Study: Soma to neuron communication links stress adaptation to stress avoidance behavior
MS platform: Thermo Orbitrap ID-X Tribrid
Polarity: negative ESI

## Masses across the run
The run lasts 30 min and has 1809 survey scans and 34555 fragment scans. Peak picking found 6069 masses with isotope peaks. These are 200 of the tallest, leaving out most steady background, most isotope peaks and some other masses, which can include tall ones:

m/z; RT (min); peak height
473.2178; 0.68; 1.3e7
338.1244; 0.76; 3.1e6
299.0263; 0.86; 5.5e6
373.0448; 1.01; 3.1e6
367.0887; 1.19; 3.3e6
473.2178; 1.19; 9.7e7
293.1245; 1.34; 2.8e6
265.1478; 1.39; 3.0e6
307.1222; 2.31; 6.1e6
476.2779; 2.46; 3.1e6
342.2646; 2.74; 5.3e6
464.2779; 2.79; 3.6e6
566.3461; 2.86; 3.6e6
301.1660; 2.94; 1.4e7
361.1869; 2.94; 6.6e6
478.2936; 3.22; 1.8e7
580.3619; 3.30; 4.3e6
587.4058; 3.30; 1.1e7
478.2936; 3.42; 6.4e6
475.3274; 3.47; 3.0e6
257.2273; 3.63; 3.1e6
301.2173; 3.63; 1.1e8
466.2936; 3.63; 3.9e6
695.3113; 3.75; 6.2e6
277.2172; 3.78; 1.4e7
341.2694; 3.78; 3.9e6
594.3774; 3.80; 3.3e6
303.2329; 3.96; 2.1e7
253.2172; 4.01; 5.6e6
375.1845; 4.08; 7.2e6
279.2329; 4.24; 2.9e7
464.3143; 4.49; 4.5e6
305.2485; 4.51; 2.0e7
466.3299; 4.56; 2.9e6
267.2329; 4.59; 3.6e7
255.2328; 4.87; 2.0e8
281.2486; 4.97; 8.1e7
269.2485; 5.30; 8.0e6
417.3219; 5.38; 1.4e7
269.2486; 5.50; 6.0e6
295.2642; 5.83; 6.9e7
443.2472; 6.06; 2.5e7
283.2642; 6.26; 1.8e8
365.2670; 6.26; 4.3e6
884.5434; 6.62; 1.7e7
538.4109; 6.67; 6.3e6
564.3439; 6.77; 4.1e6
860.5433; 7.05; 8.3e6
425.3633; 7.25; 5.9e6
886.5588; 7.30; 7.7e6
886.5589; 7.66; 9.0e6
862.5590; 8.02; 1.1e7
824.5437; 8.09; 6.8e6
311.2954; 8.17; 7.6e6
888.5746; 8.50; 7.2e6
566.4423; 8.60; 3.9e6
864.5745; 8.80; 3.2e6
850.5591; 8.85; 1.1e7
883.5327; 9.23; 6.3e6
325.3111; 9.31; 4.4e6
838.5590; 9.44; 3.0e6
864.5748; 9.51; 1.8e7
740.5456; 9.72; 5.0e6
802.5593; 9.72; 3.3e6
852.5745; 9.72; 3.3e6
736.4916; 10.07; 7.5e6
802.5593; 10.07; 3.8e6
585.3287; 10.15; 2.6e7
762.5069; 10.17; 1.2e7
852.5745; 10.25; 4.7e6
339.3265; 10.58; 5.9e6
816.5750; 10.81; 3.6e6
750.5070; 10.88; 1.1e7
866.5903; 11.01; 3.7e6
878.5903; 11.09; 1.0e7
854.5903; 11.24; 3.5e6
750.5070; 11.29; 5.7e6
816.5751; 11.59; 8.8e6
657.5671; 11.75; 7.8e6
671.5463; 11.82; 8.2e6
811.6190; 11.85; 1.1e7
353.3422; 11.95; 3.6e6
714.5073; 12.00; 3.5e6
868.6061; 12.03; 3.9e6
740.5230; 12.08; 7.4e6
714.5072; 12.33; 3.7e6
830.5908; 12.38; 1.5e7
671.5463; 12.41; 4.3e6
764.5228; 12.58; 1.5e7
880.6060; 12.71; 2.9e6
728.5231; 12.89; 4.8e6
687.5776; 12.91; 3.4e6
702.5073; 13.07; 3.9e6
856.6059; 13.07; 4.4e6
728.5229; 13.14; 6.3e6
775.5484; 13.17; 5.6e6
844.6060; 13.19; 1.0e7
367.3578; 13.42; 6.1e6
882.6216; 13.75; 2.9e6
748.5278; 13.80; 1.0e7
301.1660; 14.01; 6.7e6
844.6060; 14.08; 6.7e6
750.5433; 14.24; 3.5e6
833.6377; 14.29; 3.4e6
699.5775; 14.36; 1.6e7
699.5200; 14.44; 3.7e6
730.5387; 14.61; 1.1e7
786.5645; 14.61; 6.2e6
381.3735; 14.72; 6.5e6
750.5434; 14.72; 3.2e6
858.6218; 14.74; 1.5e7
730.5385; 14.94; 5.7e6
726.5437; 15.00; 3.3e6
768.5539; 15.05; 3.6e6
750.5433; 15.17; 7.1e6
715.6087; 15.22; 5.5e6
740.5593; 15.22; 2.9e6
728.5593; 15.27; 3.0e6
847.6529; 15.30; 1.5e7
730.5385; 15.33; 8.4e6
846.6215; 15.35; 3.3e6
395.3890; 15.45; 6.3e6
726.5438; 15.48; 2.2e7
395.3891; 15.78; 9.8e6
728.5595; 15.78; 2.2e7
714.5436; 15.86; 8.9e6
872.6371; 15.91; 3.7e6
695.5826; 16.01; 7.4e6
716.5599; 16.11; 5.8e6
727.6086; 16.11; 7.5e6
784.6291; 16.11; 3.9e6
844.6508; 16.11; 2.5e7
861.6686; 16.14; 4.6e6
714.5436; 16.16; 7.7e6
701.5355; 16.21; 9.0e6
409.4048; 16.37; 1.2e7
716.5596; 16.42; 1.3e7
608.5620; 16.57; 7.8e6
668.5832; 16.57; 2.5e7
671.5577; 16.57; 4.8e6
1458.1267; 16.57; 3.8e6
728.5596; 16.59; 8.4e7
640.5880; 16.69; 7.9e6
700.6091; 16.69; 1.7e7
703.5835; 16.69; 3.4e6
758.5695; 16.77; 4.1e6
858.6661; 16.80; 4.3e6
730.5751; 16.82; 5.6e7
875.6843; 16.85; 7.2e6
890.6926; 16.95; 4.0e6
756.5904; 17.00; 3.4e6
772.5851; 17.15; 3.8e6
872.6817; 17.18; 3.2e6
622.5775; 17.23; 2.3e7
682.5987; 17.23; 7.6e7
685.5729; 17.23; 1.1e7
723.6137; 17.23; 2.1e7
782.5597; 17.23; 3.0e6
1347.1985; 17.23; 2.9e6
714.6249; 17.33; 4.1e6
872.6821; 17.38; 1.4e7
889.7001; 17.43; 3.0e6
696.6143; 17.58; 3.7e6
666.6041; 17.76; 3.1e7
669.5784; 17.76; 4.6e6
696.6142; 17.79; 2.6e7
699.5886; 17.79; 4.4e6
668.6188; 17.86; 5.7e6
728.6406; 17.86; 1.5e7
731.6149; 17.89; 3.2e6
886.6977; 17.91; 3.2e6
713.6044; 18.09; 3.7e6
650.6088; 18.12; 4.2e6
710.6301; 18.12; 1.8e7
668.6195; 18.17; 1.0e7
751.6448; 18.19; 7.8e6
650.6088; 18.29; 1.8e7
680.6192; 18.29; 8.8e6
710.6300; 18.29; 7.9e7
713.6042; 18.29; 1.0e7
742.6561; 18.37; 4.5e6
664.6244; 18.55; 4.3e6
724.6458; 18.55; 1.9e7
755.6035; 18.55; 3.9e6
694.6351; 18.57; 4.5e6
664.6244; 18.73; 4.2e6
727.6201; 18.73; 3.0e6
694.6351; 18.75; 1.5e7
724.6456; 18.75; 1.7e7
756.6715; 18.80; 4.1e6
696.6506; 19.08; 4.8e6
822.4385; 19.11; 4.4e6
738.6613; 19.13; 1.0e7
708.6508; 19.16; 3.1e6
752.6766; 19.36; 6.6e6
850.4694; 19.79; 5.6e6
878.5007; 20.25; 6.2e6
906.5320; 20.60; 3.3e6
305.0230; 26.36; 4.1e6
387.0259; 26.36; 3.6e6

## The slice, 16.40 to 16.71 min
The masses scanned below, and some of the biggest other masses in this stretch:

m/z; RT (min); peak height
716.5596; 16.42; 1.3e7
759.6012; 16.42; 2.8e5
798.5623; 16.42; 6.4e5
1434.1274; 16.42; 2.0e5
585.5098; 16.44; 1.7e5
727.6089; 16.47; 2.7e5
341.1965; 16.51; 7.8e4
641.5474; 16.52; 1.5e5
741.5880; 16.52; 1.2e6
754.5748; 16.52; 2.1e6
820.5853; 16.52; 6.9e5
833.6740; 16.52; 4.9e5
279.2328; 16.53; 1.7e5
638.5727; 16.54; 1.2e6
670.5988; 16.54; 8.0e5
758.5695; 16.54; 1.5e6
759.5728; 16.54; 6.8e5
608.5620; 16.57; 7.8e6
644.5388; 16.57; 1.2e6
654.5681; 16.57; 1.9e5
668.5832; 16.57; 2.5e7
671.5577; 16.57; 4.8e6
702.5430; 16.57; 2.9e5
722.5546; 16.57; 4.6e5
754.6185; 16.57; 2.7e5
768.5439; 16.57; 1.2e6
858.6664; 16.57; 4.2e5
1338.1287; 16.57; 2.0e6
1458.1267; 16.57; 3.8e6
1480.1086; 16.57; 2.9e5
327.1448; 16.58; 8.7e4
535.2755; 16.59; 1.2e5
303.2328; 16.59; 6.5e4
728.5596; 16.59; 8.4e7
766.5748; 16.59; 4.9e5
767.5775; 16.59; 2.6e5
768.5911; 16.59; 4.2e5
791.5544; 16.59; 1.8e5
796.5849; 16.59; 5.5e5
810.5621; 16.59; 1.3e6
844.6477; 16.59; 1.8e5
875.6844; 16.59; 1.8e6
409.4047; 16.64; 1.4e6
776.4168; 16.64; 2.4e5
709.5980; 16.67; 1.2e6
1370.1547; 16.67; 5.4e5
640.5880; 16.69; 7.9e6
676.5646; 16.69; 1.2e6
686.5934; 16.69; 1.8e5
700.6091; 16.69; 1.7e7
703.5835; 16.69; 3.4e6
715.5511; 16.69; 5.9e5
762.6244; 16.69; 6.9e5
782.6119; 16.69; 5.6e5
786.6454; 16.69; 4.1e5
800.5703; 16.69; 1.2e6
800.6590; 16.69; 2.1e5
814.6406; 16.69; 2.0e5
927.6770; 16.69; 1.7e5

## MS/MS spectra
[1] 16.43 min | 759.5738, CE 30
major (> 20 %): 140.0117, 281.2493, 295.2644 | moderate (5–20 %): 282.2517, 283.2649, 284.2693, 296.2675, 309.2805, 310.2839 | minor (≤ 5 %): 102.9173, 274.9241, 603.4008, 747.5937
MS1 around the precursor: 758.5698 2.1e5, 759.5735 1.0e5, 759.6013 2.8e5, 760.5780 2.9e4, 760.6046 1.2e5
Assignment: Probably PE 37:1, C42H82NO8P, as [M-H]-. The selected precursor is its M+1 isotope peak. (p = 0.87) The spectrum may be mixed.

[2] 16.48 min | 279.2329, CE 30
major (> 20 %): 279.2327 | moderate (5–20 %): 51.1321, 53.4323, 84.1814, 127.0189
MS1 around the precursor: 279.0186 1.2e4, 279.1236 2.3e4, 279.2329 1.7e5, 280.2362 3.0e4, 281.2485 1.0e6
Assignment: Ion formula C18H31O2-; adduct and structure open. Possibly formed in the source.

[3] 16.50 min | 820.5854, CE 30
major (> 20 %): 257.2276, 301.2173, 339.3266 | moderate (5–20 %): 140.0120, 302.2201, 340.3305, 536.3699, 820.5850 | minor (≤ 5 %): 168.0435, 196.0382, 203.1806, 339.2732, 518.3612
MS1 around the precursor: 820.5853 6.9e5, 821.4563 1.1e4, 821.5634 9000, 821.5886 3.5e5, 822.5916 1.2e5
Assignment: phosphatidylethanolamine; PE 20:5_22:0; C47H84NO8P; [M-H]-. Chain lengths come from the fragments; sn-positions and double-bond positions are open.
Peak formulas, by exact mass:
- 140.0120 = C2H7NO4P-
- 257.2276 = C19H29-
- 301.2173 = C20H29O2-
- 339.3266 = C22H43O2-
- 820.5850 = precursor

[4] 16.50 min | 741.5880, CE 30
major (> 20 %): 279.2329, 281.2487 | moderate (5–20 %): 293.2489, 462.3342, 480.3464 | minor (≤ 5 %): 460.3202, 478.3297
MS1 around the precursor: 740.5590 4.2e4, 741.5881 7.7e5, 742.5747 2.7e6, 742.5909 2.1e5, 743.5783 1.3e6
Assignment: Ion formula probably C43H81O9-. This ion alone may not settle the call. (p = 0.59).
Peak formulas, by exact mass:
- 279.2329 = C18H31O2-
- 281.2487 = C18H33O2-
- 293.2489 = C19H33O2-
- 480.3464 = C28H48O6-•

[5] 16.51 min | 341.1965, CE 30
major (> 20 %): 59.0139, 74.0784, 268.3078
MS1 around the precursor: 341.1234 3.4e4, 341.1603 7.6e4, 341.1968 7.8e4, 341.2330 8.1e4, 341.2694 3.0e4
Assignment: Ion formula C18H29O6-; adduct and structure open. (p = 0.93).
Peak formulas, by exact mass:
- 59.0139 = C2H3O2-

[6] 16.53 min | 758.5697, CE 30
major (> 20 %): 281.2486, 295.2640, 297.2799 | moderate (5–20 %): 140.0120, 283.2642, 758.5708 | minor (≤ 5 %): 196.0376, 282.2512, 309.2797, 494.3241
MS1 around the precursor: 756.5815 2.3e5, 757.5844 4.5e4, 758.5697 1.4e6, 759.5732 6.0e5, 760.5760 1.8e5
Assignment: Lipid: PE 18:1_19:0 (C42H82NO8P, [M-H]-).
Peak formulas, by exact mass:
- 140.0120 = C2H7NO4P-
- 281.2486 = C18H33O2-
- 283.2642 = C18H35O2-
- 295.2640 = C19H35O2-
- 297.2799 = C19H37O2-
- 494.3241 = C24H49NO7P-
- 758.5708 = precursor

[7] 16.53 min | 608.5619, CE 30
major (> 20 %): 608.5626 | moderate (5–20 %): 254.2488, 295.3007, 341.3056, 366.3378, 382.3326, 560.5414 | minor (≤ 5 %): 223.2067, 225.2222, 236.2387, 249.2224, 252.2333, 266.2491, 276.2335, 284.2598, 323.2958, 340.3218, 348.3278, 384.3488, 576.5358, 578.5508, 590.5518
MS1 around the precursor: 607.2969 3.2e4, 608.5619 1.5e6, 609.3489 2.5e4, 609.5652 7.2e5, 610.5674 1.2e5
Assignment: Ion formula C38H74NO4-; adduct and structure open. (p = 1.00).
Peak formulas, by exact mass:
- 223.2067 = C15H27O-
- 225.2222 = C15H29O-
- 236.2387 = C16H30N-
- 249.2224 = C17H29O-
- 252.2333 = C16H30NO-
- 254.2488 = C16H32NO-
- 266.2491 = C17H32NO-
- 276.2335 = C18H30NO-
- 284.2598 = C17H34NO2-
- 295.3007 = C20H39O-
- 323.2958 = C21H39O2-
- 340.3218 = C21H42NO2-
- 341.3056 = C21H41O3-
- 348.3278 = C23H42NO-
- 366.3378 = C23H44NO2-
- 382.3326 = C23H44NO3-
- 384.3488 = C23H46NO3-
- 560.5414 = C37H70NO2- (loss of CH4O2)
- 576.5358 = C37H70NO3- (loss of CH4O)
- 578.5508 = C37H72NO3- (loss of CH2O)
- 590.5518 = C38H72NO3- (loss of H2O)
- 608.5626 = precursor

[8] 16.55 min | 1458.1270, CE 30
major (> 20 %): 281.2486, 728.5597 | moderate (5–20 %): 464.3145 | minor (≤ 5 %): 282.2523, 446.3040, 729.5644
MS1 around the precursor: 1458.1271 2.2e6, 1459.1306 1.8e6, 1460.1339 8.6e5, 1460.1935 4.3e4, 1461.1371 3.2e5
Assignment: Ion formula C82H159N2O14P2-; adduct and structure open. (p = 0.91). Class: Glycerophospholipids. This ion alone may not settle the call.
Peak formulas, by exact mass:
- 281.2486 = C18H33O2-
- 464.3145 = C23H47NO6P-

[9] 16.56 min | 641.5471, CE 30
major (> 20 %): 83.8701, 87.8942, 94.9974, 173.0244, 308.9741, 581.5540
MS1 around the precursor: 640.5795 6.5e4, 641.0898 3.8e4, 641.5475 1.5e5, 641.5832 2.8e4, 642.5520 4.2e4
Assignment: Reads as inorganic or metal-containing ion. (p = 0.65)

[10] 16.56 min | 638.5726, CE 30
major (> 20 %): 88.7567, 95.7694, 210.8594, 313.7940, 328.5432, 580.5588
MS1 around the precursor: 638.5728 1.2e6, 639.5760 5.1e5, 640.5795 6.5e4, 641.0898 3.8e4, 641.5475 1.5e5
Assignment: Ion formula C39H76NO5-; adduct and structure open. A better scan would help confirm this. Much of the strong signal is not assigned to this ion.

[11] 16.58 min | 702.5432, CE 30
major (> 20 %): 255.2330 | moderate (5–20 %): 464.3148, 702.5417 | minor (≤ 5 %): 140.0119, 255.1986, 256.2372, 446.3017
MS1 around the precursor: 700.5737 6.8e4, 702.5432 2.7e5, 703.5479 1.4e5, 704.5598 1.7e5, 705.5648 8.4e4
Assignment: Ion formula C39H77NO7P-; adduct and structure open. (p = 0.99). Class: Glycerophospholipids.
Peak formulas, by exact mass:
- 255.2330 = C16H31O2-
- 464.3148 = C23H47NO6P-
- 702.5417 = precursor

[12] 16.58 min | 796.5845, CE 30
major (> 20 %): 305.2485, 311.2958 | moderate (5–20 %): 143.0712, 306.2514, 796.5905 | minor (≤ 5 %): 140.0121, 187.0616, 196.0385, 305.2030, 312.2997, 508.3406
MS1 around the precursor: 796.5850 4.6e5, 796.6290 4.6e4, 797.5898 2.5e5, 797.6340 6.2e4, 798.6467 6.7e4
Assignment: PE 20:0_20:3, C45H84NO8P, [M-H]-; phosphatidylethanolamine by its class-specific fragments.
Peak formulas, by exact mass:
- 140.0121 = C2H7NO4P-
- 143.0712 = C7H11O3-
- 305.2485 = C20H33O2-
- 311.2958 = C20H39O2-
- 508.3406 = C25H51NO7P-
- 796.5905 = precursor

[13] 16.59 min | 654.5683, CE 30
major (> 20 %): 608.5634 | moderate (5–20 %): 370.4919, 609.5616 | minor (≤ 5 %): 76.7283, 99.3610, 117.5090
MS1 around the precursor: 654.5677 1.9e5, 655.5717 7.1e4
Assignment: Comes out with scan 7, and the two masses fit one molecule, C38H75NO4, as [M-H]- there and [M+HCOO]- here. That would make the ion C39H76NO6-.
Peak formulas, by exact mass:
- 608.5634 = C38H74NO4- (loss of CH2O2)

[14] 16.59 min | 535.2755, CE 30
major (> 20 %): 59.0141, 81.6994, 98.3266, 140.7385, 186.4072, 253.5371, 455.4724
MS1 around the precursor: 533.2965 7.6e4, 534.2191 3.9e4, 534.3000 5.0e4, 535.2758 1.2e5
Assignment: Ion formula C25H43O12-; adduct and structure open. This ion alone may not settle the call. Much of the strong signal is not assigned to this ion.

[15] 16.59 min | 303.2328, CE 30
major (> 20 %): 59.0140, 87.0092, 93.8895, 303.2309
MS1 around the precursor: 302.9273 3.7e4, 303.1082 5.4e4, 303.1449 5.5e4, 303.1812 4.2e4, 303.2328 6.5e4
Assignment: Ion formula C20H31O2-; adduct and structure open. Possibly formed in the source. (p = 0.97).
Peak formulas, by exact mass:
- 59.0140 = C2H3O2-
- 303.2309 = precursor

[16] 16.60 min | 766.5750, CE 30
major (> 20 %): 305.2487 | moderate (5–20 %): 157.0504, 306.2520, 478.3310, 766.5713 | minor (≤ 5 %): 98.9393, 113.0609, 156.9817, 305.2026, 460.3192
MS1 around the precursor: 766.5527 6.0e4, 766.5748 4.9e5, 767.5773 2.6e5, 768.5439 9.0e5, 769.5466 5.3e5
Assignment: Ion C44H81NO7P-, likely [M-H]- of C44H82NO7P; structure open. (p = 0.94). Class: Glycerophospholipids.
Peak formulas, by exact mass:
- 157.0504 = C7H9O4-
- 305.2487 = C20H33O2-
- 460.3192 = C24H47NO5P-
- 478.3310 = C24H49NO6P-
- 766.5713 = precursor

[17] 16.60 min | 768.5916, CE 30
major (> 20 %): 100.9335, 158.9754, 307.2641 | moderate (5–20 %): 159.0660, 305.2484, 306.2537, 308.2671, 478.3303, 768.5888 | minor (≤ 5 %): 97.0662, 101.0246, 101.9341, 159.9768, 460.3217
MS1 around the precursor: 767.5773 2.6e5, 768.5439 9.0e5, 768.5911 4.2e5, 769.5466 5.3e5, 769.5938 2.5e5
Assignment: Ion C44H83NO7P-, likely [M-H]- of C44H84NO7P; structure open. Much of the strong signal is not assigned to this ion. The spectrum may be mixed.

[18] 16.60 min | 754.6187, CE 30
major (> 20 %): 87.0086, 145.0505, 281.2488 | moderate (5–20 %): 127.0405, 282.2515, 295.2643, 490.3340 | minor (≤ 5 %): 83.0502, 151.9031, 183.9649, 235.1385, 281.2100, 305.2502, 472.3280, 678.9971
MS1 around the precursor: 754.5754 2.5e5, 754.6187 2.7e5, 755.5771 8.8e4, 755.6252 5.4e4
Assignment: A weak lead: HexCer 38:1;O2, C44H85NO8, [M-H]-. The call may need more than this one scan. (p = 0.62).
Peak formulas, by exact mass:
- 83.0502 = C5H7O-
- 87.0086 = C3H3O3-
- 127.0405 = C6H7O3-
- 145.0505 = C6H9O4-
- 281.2488 = C18H33O2-
- 295.2643 = C19H35O2-

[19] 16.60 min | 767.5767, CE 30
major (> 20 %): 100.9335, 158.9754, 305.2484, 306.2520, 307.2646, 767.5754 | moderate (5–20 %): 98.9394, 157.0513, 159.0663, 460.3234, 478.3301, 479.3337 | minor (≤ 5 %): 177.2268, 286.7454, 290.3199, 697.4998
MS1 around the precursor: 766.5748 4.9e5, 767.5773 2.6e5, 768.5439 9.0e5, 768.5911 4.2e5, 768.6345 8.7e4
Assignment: Ion formula probably C44H81NO7P-. The selected precursor is its M+1 isotope peak.

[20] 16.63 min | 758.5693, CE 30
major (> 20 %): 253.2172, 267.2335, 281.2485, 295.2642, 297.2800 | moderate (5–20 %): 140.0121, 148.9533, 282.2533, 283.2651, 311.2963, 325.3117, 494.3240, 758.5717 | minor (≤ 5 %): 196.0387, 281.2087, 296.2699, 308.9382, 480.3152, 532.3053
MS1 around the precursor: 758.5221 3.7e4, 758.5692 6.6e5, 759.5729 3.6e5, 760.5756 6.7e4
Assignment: Level 3: PE 37:1 | C42H82NO8P | [M-H]-.
Peak formulas, by exact mass:
- 140.0121 = C2H7NO4P-
- 253.2172 = C16H29O2-
- 267.2335 = C17H31O2-
- 281.2485 = C18H33O2-
- 283.2651 = C18H35O2-
- 295.2642 = C19H35O2-
- 297.2800 = C19H37O2-
- 311.2963 = C20H39O2-
- 325.3117 = C21H41O2-
- 494.3240 = C24H49NO7P-
- 758.5717 = precursor

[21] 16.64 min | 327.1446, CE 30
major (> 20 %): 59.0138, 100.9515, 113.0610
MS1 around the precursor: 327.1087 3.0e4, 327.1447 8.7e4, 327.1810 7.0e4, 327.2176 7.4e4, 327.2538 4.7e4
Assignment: Ion formula C16H23O7-; adduct and structure open. (p = 0.93).
Peak formulas, by exact mass:
- 59.0138 = C2H3O2-
- 113.0610 = C6H9O2-

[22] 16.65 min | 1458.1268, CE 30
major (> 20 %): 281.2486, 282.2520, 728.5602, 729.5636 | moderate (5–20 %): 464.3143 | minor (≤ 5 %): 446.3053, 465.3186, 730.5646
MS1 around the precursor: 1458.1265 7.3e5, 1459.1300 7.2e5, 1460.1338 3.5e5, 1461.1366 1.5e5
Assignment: Ion formula C82H159N2O14P2-; adduct and structure open. (p = 0.98). Class: Glycerophospholipids. This ion alone may not settle the call.
Peak formulas, by exact mass:
- 281.2486 = C18H33O2-
- 464.3143 = C23H47NO6P-

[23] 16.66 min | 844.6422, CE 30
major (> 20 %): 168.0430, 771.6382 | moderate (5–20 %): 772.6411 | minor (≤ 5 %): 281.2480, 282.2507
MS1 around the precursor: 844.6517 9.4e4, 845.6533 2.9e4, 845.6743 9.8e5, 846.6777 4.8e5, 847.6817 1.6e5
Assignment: Ion formula probably C47H91NO9P-.

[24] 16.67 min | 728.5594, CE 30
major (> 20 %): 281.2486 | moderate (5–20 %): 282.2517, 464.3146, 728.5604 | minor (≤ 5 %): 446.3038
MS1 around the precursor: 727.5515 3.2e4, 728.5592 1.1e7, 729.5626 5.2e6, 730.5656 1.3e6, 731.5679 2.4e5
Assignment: Ion formula C41H79NO7P-; adduct and structure open. (p = 1.00).
Peak formulas, by exact mass:
- 281.2486 = C18H33O2-
- 446.3038 = C23H45NO5P-
- 464.3146 = C23H47NO6P-
- 728.5604 = precursor

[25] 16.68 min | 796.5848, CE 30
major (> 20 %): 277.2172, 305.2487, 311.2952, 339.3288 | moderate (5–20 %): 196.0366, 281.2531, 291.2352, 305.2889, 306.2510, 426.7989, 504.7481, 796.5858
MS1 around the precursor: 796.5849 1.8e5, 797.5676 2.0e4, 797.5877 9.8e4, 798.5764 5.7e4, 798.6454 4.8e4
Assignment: Level 3: PE 40:3 | C45H84NO8P | [M-H]-.
Peak formulas, by exact mass:
- 277.2172 = C18H29O2-
- 305.2487 = C20H33O2-
- 311.2952 = C20H39O2-
- 796.5858 = precursor

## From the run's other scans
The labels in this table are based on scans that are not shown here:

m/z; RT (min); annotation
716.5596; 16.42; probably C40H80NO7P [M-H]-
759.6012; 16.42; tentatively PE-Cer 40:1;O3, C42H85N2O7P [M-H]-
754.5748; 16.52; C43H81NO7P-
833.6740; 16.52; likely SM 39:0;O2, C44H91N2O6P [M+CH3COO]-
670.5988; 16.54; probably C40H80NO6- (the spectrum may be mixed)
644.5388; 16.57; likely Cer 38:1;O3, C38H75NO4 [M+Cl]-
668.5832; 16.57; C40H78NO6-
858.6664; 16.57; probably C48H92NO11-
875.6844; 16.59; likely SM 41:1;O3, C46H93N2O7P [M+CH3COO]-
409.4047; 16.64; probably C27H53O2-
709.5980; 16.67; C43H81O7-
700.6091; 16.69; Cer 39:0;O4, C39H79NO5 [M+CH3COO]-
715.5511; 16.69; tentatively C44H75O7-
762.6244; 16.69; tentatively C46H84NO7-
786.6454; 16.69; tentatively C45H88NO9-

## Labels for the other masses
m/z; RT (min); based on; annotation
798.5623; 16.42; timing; probably [M-H+CH3COONa]- of the molecule that gives 716.5596 (C40H80NO7P)
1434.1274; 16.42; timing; probably [2M-H]- of the molecule that gives 716.5596 (C40H80NO7P)
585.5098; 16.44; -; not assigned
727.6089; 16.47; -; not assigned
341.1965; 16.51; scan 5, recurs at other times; C18H29O6- (perhaps background, or a peak's tail)
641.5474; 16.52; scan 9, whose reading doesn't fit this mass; not assigned
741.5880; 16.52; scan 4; tentatively C43H81O9-
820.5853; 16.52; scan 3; PE 20:5_22:0, C47H84NO8P [M-H]-
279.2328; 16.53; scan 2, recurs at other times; probably C18H31O2- (perhaps background, or a peak's tail)
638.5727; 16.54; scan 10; probably C39H76NO5- (the spectrum may be mixed)
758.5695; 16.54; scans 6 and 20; PE 18:1_19:0, C42H82NO8P [M-H]-
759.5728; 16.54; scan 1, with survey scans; probably an isotope peak of 758.5695
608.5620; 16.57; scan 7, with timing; probably [M-H]- of the molecule that gives 644.5388 (likely Cer 38:1;O3)
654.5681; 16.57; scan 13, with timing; probably [M+HCOO]- of the molecule that gives 644.5388 (likely Cer 38:1;O3)
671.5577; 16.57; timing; probably [M+NO3]- of the molecule that gives 644.5388 (likely Cer 38:1;O3)
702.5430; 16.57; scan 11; C39H77NO7P-
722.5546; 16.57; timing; probably [M+CF3COO]- of the molecule that gives 644.5388 (likely Cer 38:1;O3)
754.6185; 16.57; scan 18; tentatively HexCer 38:1;O2, C44H85NO8 [M-H]-
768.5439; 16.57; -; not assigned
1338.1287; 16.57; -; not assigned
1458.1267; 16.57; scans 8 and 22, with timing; probably [2M-H]- of the molecule that gives 728.5596 (C41H80NO7P)
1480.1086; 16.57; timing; probably [2M+Na-2H]- of the molecule that gives 728.5596 (C41H80NO7P)
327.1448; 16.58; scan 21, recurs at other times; C16H23O7- (perhaps background, or a peak's tail)
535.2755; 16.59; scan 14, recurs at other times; probably C25H43O12- (the spectrum may be mixed) (perhaps background, or a peak's tail)
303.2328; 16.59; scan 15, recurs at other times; probably C20H31O2- (perhaps background, or a peak's tail)
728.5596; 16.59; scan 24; C41H79NO7P-, which with 791.5544, 810.5621, 1458.1267 and 1480.1086 fits [M-H]- of C41H80NO7P
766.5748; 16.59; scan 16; probably C44H82NO7P [M-H]-
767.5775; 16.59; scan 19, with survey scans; probably an isotope peak of 766.5748
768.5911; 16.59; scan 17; probably C44H84NO7P [M-H]- (the spectrum may be mixed)
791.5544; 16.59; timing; probably [M+NO3]- of the molecule that gives 728.5596 (C41H80NO7P)
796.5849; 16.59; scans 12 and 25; PE 20:0_20:3, C45H84NO8P [M-H]-
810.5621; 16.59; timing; probably [M-H+CH3COONa]- of the molecule that gives 728.5596 (C41H80NO7P)
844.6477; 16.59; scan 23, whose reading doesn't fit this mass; not assigned
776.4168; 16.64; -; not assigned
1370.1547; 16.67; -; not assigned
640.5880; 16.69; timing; probably [M-H]- of the molecule that gives 700.6091 (Cer 39:0;O4)
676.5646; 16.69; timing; probably [M+Cl]- of the molecule that gives 700.6091 (Cer 39:0;O4)
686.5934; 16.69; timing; probably [M+HCOO]- of the molecule that gives 700.6091 (Cer 39:0;O4)
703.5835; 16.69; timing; probably [M+NO3]- of the molecule that gives 700.6091 (Cer 39:0;O4)
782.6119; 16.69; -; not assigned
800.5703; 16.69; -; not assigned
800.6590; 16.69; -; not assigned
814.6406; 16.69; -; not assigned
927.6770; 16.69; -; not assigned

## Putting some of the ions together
- At 16.42 min, 3 masses probably come from one molecule, C40H80NO7P: 716.5596 [M-H]-, 798.5623 [M-H+CH3COONa]- and 1434.1274 [2M-H]-.
- At 16.57 min, 5 masses probably come from one molecule, likely Cer 38:1;O3 (C38H75NO4): 644.5388 [M+Cl]-, 608.5620 [M-H]-, 654.5681 [M+HCOO]-, 671.5577 [M+NO3]- and 722.5546 [M+CF3COO]-.
- At 16.59 min, 5 masses probably come from one molecule, C41H80NO7P: 728.5596 [M-H]-, 791.5544 [M+NO3]-, 810.5621 [M-H+CH3COONa]-, 1458.1267 [2M-H]- and 1480.1086 [2M+Na-2H]-.
- At 16.69 min, 5 masses probably come from one molecule, Cer 39:0;O4 (C39H79NO5): 700.6091 [M+CH3COO]-, 640.5880 [M-H]-, 686.5934 [M+HCOO]-, 676.5646 [M+Cl]- and 703.5835 [M+NO3]-.